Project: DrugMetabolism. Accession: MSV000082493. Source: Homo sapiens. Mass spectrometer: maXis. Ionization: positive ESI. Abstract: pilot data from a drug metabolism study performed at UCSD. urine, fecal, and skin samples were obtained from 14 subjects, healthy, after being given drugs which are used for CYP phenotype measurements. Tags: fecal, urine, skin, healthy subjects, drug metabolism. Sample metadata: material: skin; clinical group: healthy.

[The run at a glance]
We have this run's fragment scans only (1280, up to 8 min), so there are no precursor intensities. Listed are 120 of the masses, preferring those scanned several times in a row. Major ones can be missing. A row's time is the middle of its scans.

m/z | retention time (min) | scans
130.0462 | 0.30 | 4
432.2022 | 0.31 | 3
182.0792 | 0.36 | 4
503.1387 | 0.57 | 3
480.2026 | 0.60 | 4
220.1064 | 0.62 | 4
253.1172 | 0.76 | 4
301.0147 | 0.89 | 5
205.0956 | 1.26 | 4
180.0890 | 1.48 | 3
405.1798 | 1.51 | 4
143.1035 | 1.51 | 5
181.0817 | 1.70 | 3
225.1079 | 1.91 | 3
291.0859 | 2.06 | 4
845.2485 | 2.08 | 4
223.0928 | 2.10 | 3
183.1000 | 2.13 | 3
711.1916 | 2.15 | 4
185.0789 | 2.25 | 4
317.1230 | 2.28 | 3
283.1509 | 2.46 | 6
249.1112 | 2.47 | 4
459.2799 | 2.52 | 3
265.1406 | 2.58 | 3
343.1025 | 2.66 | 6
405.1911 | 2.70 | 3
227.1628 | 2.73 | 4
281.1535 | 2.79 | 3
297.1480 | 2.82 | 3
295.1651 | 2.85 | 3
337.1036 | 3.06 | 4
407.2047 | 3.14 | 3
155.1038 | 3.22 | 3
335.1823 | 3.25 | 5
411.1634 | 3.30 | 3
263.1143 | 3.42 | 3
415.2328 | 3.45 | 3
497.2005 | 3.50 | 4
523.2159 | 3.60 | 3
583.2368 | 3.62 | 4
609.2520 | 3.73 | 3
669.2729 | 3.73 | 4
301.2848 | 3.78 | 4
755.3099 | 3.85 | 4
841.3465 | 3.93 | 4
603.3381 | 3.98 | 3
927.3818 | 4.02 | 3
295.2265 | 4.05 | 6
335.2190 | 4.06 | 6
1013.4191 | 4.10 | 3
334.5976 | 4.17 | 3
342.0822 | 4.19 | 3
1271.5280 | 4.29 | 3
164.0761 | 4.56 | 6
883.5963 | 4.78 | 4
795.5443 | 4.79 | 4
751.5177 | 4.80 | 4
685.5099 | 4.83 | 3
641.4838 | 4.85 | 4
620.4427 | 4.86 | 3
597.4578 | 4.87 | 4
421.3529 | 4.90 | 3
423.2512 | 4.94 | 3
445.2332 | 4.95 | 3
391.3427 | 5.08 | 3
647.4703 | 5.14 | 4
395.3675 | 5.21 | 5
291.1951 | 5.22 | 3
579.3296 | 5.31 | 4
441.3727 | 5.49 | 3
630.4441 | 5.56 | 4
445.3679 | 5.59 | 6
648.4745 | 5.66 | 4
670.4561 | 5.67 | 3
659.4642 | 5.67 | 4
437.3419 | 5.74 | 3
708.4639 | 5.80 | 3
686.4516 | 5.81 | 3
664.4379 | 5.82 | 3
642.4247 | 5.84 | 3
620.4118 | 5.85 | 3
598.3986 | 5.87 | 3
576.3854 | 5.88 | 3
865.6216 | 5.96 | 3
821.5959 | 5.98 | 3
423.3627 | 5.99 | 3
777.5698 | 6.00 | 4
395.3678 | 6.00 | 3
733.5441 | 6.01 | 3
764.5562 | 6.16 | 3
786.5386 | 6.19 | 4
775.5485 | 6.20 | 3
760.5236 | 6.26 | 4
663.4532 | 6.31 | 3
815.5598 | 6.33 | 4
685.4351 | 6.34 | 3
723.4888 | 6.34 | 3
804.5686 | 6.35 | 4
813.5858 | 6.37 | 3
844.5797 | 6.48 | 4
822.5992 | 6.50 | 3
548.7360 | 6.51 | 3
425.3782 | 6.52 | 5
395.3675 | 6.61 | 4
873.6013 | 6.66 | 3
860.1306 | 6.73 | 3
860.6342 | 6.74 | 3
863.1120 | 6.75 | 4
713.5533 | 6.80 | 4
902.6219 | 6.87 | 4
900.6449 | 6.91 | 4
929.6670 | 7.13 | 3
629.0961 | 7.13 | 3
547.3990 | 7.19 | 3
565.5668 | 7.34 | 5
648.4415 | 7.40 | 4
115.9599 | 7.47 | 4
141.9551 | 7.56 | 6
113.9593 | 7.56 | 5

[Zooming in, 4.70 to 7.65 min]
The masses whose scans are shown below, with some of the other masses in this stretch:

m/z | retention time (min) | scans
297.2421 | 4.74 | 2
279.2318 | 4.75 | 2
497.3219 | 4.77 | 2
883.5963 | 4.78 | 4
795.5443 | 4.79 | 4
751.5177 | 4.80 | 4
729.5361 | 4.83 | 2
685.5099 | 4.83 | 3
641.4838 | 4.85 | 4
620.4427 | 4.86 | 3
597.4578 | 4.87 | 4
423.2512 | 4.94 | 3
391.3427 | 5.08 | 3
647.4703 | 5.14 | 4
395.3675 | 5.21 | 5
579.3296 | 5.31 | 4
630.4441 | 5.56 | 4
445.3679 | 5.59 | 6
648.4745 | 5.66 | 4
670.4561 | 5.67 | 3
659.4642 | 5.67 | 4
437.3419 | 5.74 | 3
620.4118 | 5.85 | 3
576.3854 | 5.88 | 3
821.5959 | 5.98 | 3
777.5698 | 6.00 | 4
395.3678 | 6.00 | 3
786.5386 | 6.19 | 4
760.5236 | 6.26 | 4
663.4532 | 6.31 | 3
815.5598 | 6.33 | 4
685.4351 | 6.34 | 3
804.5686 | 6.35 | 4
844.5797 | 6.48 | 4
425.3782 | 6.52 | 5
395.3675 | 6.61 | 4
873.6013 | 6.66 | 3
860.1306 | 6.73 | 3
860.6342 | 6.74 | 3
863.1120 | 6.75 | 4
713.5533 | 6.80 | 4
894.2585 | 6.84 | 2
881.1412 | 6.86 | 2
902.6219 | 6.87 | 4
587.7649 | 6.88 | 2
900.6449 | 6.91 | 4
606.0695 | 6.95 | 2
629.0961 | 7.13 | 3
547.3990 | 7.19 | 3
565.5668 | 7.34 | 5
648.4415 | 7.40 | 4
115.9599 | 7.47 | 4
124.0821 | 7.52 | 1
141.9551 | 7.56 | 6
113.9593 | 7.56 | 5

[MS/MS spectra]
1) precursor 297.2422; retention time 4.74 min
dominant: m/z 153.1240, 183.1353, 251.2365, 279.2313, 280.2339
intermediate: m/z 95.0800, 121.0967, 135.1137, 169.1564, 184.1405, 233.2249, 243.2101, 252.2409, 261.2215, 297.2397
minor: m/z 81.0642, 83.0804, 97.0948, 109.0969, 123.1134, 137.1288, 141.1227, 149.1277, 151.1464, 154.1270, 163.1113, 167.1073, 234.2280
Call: Ion C18H33O3+, likely [M+H]+ of C18H32O3; structure open. Confidence 0.86.
Assigned peaks:
- 297.2397: C18H33O3+ precursor
- 279.2313: C18H31O2+ (loss of H2O)
- 261.2215: C18H29O+ (loss of 2 H2O)
- 251.2365: C17H31O+ (loss of CH2O2)
- 243.2101: C18H27+ (loss of 3 H2O)
- 233.2249: C17H29+ (loss of CH2O2 + H2O)
- 183.1353: C11H19O2+ (loss of C7H14O)
- 169.1564: C11H21O+ (loss of C7H12O2)

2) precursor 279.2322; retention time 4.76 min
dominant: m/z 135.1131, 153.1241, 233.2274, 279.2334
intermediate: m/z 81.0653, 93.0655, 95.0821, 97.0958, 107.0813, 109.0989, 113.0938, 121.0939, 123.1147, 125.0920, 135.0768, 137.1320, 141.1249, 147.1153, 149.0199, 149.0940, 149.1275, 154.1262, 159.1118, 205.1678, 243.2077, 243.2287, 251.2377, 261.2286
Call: Appears at about the same time as scan 1, and the two masses fit one molecule, C18H32O3, as [M+H]+ there and [M+H-H2O]+ here. The ion is then C18H31O2+.

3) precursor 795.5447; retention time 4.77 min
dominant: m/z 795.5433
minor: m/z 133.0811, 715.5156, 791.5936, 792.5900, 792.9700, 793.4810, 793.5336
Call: Tentative composition C39H80NaO14+. This ion alone may not settle the call.

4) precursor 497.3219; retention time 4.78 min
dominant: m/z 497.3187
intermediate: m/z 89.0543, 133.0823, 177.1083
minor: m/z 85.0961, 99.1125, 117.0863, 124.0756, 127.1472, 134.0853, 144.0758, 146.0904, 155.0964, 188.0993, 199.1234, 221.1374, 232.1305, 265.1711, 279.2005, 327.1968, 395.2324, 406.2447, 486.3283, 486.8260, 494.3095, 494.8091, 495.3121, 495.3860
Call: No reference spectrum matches. No confident formula. By mass alone: 146.0904 C5H12N3O2+, 127.1472 C9H19+.

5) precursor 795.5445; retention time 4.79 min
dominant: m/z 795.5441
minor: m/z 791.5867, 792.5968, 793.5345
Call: Tentative composition C39H80NaO14+. This ion alone may not settle the call.

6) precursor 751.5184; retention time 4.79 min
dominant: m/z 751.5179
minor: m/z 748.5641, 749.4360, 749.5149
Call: Composition C37H76NaO13+; not identified further. This ion alone may not settle the call.

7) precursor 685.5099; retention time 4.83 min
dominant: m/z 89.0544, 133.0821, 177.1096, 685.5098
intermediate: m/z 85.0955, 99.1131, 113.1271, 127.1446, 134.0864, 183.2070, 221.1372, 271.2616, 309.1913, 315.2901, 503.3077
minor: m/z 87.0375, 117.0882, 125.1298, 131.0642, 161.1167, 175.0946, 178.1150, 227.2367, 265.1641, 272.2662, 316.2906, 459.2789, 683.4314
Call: Tentative composition C35H73O12+. A better scan would help confirm this.

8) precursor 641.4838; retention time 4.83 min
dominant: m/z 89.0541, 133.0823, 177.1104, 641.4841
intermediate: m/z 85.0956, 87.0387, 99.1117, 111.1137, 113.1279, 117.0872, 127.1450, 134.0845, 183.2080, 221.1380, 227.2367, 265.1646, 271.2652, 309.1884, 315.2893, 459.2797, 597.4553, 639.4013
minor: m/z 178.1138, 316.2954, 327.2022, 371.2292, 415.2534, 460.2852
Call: Tentative composition C33H69O11+. A better scan would help confirm this.

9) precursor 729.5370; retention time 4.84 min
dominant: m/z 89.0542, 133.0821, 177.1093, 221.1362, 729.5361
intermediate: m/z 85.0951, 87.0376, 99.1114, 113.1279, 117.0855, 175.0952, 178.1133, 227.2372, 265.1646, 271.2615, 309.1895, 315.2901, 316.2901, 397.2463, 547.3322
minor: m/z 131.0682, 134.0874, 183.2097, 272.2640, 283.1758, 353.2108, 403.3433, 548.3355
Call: Tentative composition C37H77O13+. A better scan would help confirm this.

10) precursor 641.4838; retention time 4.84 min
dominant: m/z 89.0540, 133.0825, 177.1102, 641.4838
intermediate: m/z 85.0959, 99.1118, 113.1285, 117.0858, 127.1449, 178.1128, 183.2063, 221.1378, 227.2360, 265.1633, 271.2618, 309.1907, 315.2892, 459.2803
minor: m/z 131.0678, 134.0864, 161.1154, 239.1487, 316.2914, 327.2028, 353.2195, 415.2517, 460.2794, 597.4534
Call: Tentative composition C33H69O11+. A better scan would help confirm this. Confidence 0.73.
Assigned peaks:
- 641.4838: C33H69O11+ precursor
- 597.4534: C31H65O10+ (loss of C2H4O)
- 459.2803: C20H43O11+ (loss of C13H26)
- 415.2517: C18H39O10+
- 327.2028: C14H31O8+
- 315.2892: C19H39O3+
- 309.1907: C14H29O7+
- 271.2618: C17H35O2+
- 265.1633: C12H25O6+
- 239.1487: C10H23O6+
- 227.2360: C15H31O+
- 221.1378: C10H21O5+
- 177.1102: C8H17O4+
- 161.1154: C8H17O3+
Ranked candidates for C33H68O11 [M+H]+:
- C13-Alcohol-10-ethoxylate, CCCCCCCCCCCCCOCCOCCOCCOCCOCCOCCOCCOCCOCCOCCO: 24%
- something else: 76%

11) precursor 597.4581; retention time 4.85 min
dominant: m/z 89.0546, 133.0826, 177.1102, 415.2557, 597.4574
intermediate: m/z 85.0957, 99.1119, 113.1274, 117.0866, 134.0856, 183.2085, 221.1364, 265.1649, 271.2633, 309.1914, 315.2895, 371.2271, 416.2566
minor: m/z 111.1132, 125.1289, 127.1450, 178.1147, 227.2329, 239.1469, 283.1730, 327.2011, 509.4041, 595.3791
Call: Ion C31H65O10+, likely [M+H]+ of C31H64O10; structure open.

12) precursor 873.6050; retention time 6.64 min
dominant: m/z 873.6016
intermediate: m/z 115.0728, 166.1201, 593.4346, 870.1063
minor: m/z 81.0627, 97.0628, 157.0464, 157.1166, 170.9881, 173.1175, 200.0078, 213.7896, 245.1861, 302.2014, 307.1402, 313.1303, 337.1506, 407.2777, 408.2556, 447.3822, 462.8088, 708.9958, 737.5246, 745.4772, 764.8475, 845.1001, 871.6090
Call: Tentative composition C50H86N2O8P+. This ion alone may not settle the call.

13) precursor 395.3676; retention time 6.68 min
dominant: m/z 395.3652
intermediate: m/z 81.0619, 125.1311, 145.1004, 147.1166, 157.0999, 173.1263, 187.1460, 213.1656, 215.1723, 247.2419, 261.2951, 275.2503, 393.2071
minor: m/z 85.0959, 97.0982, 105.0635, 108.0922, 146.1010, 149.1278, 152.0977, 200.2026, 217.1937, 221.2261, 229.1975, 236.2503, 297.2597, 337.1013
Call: Tentative composition C29H47+. A better scan would help confirm this.

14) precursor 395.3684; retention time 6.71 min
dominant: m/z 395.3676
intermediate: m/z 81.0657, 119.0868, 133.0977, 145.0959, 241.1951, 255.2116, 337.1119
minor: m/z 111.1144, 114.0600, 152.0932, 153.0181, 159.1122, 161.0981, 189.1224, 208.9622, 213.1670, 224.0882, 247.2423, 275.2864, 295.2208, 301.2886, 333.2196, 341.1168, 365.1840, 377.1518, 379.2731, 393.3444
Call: Tentative composition C29H47+. A better scan would help confirm this.

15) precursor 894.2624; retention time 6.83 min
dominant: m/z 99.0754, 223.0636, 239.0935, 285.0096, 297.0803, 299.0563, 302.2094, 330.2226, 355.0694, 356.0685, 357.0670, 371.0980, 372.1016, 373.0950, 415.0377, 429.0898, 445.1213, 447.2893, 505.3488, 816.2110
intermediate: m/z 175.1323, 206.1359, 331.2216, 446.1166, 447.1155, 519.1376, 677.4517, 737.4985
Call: Likely siloxane background ion. A better scan would help confirm this. Confidence 0.92.

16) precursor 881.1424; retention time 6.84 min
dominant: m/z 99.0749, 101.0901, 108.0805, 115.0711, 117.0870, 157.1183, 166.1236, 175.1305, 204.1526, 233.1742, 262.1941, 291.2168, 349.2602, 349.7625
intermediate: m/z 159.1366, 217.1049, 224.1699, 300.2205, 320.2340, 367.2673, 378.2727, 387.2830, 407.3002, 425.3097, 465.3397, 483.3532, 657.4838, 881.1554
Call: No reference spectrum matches. No confident formula. By mass alone: 166.1236 C10H16NO+, 108.0805 C7H10N+.

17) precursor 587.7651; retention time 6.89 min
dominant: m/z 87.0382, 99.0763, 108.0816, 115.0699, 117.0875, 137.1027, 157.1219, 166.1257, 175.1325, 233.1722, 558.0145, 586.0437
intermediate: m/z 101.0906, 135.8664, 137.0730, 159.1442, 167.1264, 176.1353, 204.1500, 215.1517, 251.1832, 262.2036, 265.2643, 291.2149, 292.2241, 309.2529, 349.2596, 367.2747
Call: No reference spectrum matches. No confident formula. By mass alone: 108.0816 C7H10N+.

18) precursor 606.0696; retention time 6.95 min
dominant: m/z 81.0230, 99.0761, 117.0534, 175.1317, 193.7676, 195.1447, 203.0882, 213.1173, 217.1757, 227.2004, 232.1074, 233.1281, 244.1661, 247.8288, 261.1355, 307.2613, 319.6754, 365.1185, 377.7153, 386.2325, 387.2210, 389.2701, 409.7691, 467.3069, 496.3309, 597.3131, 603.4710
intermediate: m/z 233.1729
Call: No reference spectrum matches. No confident formula. By mass alone: 117.0534 C5H9O3+.

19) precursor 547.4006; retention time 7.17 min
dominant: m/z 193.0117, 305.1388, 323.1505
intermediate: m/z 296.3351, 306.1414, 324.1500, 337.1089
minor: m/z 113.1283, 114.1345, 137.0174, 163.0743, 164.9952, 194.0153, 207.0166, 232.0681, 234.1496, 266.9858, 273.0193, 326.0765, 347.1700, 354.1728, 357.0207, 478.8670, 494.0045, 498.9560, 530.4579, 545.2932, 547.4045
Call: Ion C33H55O6+, likely [M+H]+ of C33H54O6; structure open. A better scan would help confirm this. Confidence 0.88.
Assigned peaks:
- 323.1505: C17H23O6+
- 305.1388: C17H21O5+
- 193.0117: C9H5O5+
Ranked candidates for C33H54O6 [M+H]+:
- Tris(2-ethylhexyl)trimellitate, CCCCC(CC)COC(=O)c1ccc(C(=O)OCC(CC)CCCC)c(C(=O)OCC(CC)CCCC)c1: 35%
- trioctyl benzene-1,2,4-tricarboxylate, CCCCCCCCOC(=O)c1ccc(C(=O)OCCCCCCCC)c(C(=O)OCCCCCCCC)c1: 17%
- CCCCCC(C)COC(=O)c1ccc(C(=O)OCCC(C)CCCC)c(C(=O)OCCCCC(C)CC)c1: 5%
- tris(2-methylheptyl) benzene-1,2,4-tricarboxylate, CCCCCC(C)COC(=O)c1ccc(C(=O)OCC(C)CCCCC)c(C(=O)OCC(C)CCCCC)c1: 4%
- trioctan-2-yl benzene-1,2,4-tricarboxylate, CCCCCCC(C)OC(=O)c1ccc(C(=O)OC(C)CCCCCC)c(C(=O)OC(C)CCCCCC)c1: 3%
- something else: 36%

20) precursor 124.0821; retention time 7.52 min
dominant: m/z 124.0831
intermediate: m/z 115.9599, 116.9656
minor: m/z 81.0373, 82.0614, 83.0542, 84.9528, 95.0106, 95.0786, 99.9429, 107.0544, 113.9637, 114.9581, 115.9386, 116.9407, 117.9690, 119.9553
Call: Likely inorganic or metal-containing ion. A better scan would help confirm this. Confidence 0.77.

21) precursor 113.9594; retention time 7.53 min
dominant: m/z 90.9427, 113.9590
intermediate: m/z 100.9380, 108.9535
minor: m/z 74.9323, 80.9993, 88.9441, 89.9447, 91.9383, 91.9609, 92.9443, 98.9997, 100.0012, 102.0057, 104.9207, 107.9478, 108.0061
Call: Likely inorganic or metal-containing ion. Confidence 0.80.

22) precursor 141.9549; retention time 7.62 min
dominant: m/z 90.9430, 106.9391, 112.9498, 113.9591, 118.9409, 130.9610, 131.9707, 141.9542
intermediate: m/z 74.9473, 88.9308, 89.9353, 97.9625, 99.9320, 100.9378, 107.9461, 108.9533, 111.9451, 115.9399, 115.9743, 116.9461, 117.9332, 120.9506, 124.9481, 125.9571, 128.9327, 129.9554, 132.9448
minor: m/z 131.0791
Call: Likely inorganic or metal-containing ion. Confidence 0.80.

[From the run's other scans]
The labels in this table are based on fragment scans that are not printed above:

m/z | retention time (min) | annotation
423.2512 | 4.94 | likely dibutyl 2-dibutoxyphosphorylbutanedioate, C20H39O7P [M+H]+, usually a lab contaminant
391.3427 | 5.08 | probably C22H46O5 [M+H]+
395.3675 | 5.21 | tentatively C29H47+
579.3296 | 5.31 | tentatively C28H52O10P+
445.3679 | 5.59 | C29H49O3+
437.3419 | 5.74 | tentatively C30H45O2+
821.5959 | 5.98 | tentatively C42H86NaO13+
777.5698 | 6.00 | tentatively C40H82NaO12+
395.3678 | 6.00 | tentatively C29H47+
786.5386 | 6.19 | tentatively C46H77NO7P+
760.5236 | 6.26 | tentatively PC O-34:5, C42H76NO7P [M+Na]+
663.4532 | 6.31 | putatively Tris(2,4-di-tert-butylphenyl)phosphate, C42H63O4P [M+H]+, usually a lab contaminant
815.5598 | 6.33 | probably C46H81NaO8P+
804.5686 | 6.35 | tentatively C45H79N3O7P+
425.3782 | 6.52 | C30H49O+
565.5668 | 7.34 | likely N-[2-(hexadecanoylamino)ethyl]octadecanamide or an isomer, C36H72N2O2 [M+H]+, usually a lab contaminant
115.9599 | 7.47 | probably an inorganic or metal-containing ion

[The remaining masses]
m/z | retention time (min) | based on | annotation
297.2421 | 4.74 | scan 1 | probably C18H32O3 [M+H]+
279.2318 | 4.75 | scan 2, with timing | probably [M+H-H2O]+ of the molecule that gives 297.2421 (C18H32O3)
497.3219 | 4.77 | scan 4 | unknown
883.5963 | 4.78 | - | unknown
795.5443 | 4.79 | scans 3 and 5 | tentatively C39H80NaO14+
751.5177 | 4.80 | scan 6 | probably C37H76NaO13+
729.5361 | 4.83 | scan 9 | tentatively C37H77O13+
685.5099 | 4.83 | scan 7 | tentatively C35H73O12+
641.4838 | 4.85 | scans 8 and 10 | tentatively C33H69O11+
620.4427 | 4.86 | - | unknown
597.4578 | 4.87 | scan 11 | probably C31H64O10 [M+H]+
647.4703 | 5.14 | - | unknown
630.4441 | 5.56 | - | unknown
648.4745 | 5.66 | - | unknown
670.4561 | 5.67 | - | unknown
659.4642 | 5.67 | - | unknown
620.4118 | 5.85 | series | probably a PEG-type polymer or detergent, in a series with steps of C2H4O
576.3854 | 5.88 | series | probably a PEG-type polymer or detergent, in a series with steps of C2H4O
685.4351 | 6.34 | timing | probably [M+Na]+ of the molecule that gives 663.4532 (putatively Tris(2,4-di-tert-butylphenyl)phosphate), usually a lab contaminant
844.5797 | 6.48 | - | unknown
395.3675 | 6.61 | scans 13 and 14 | tentatively C29H47+
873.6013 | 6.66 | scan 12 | tentatively C50H86N2O8P+
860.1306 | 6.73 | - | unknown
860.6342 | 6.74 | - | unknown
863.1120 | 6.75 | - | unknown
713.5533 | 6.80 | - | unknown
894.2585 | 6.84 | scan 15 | probably a siloxane background ion
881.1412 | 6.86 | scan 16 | unknown
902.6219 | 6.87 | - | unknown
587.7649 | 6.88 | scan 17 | unknown
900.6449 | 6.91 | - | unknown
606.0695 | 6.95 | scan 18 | unknown
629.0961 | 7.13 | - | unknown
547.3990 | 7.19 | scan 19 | probably C33H54O6 [M+H]+
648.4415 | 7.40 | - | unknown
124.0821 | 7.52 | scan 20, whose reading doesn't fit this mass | unknown
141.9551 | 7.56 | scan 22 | probably an inorganic or metal-containing ion
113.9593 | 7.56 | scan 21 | probably an inorganic or metal-containing ion

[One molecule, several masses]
- At 4.74 min, 2 masses probably come from one molecule, C18H32O3: 297.2421 [M+H]+ and 279.2318 [M+H-H2O]+.
- At 6.31 min, 2 masses probably come from one molecule, putatively Tris(2,4-di-tert-butylphenyl)phosphate (C42H63O4P), usually a lab contaminant: 663.4532 [M+H]+ and 685.4351 [M+Na]+.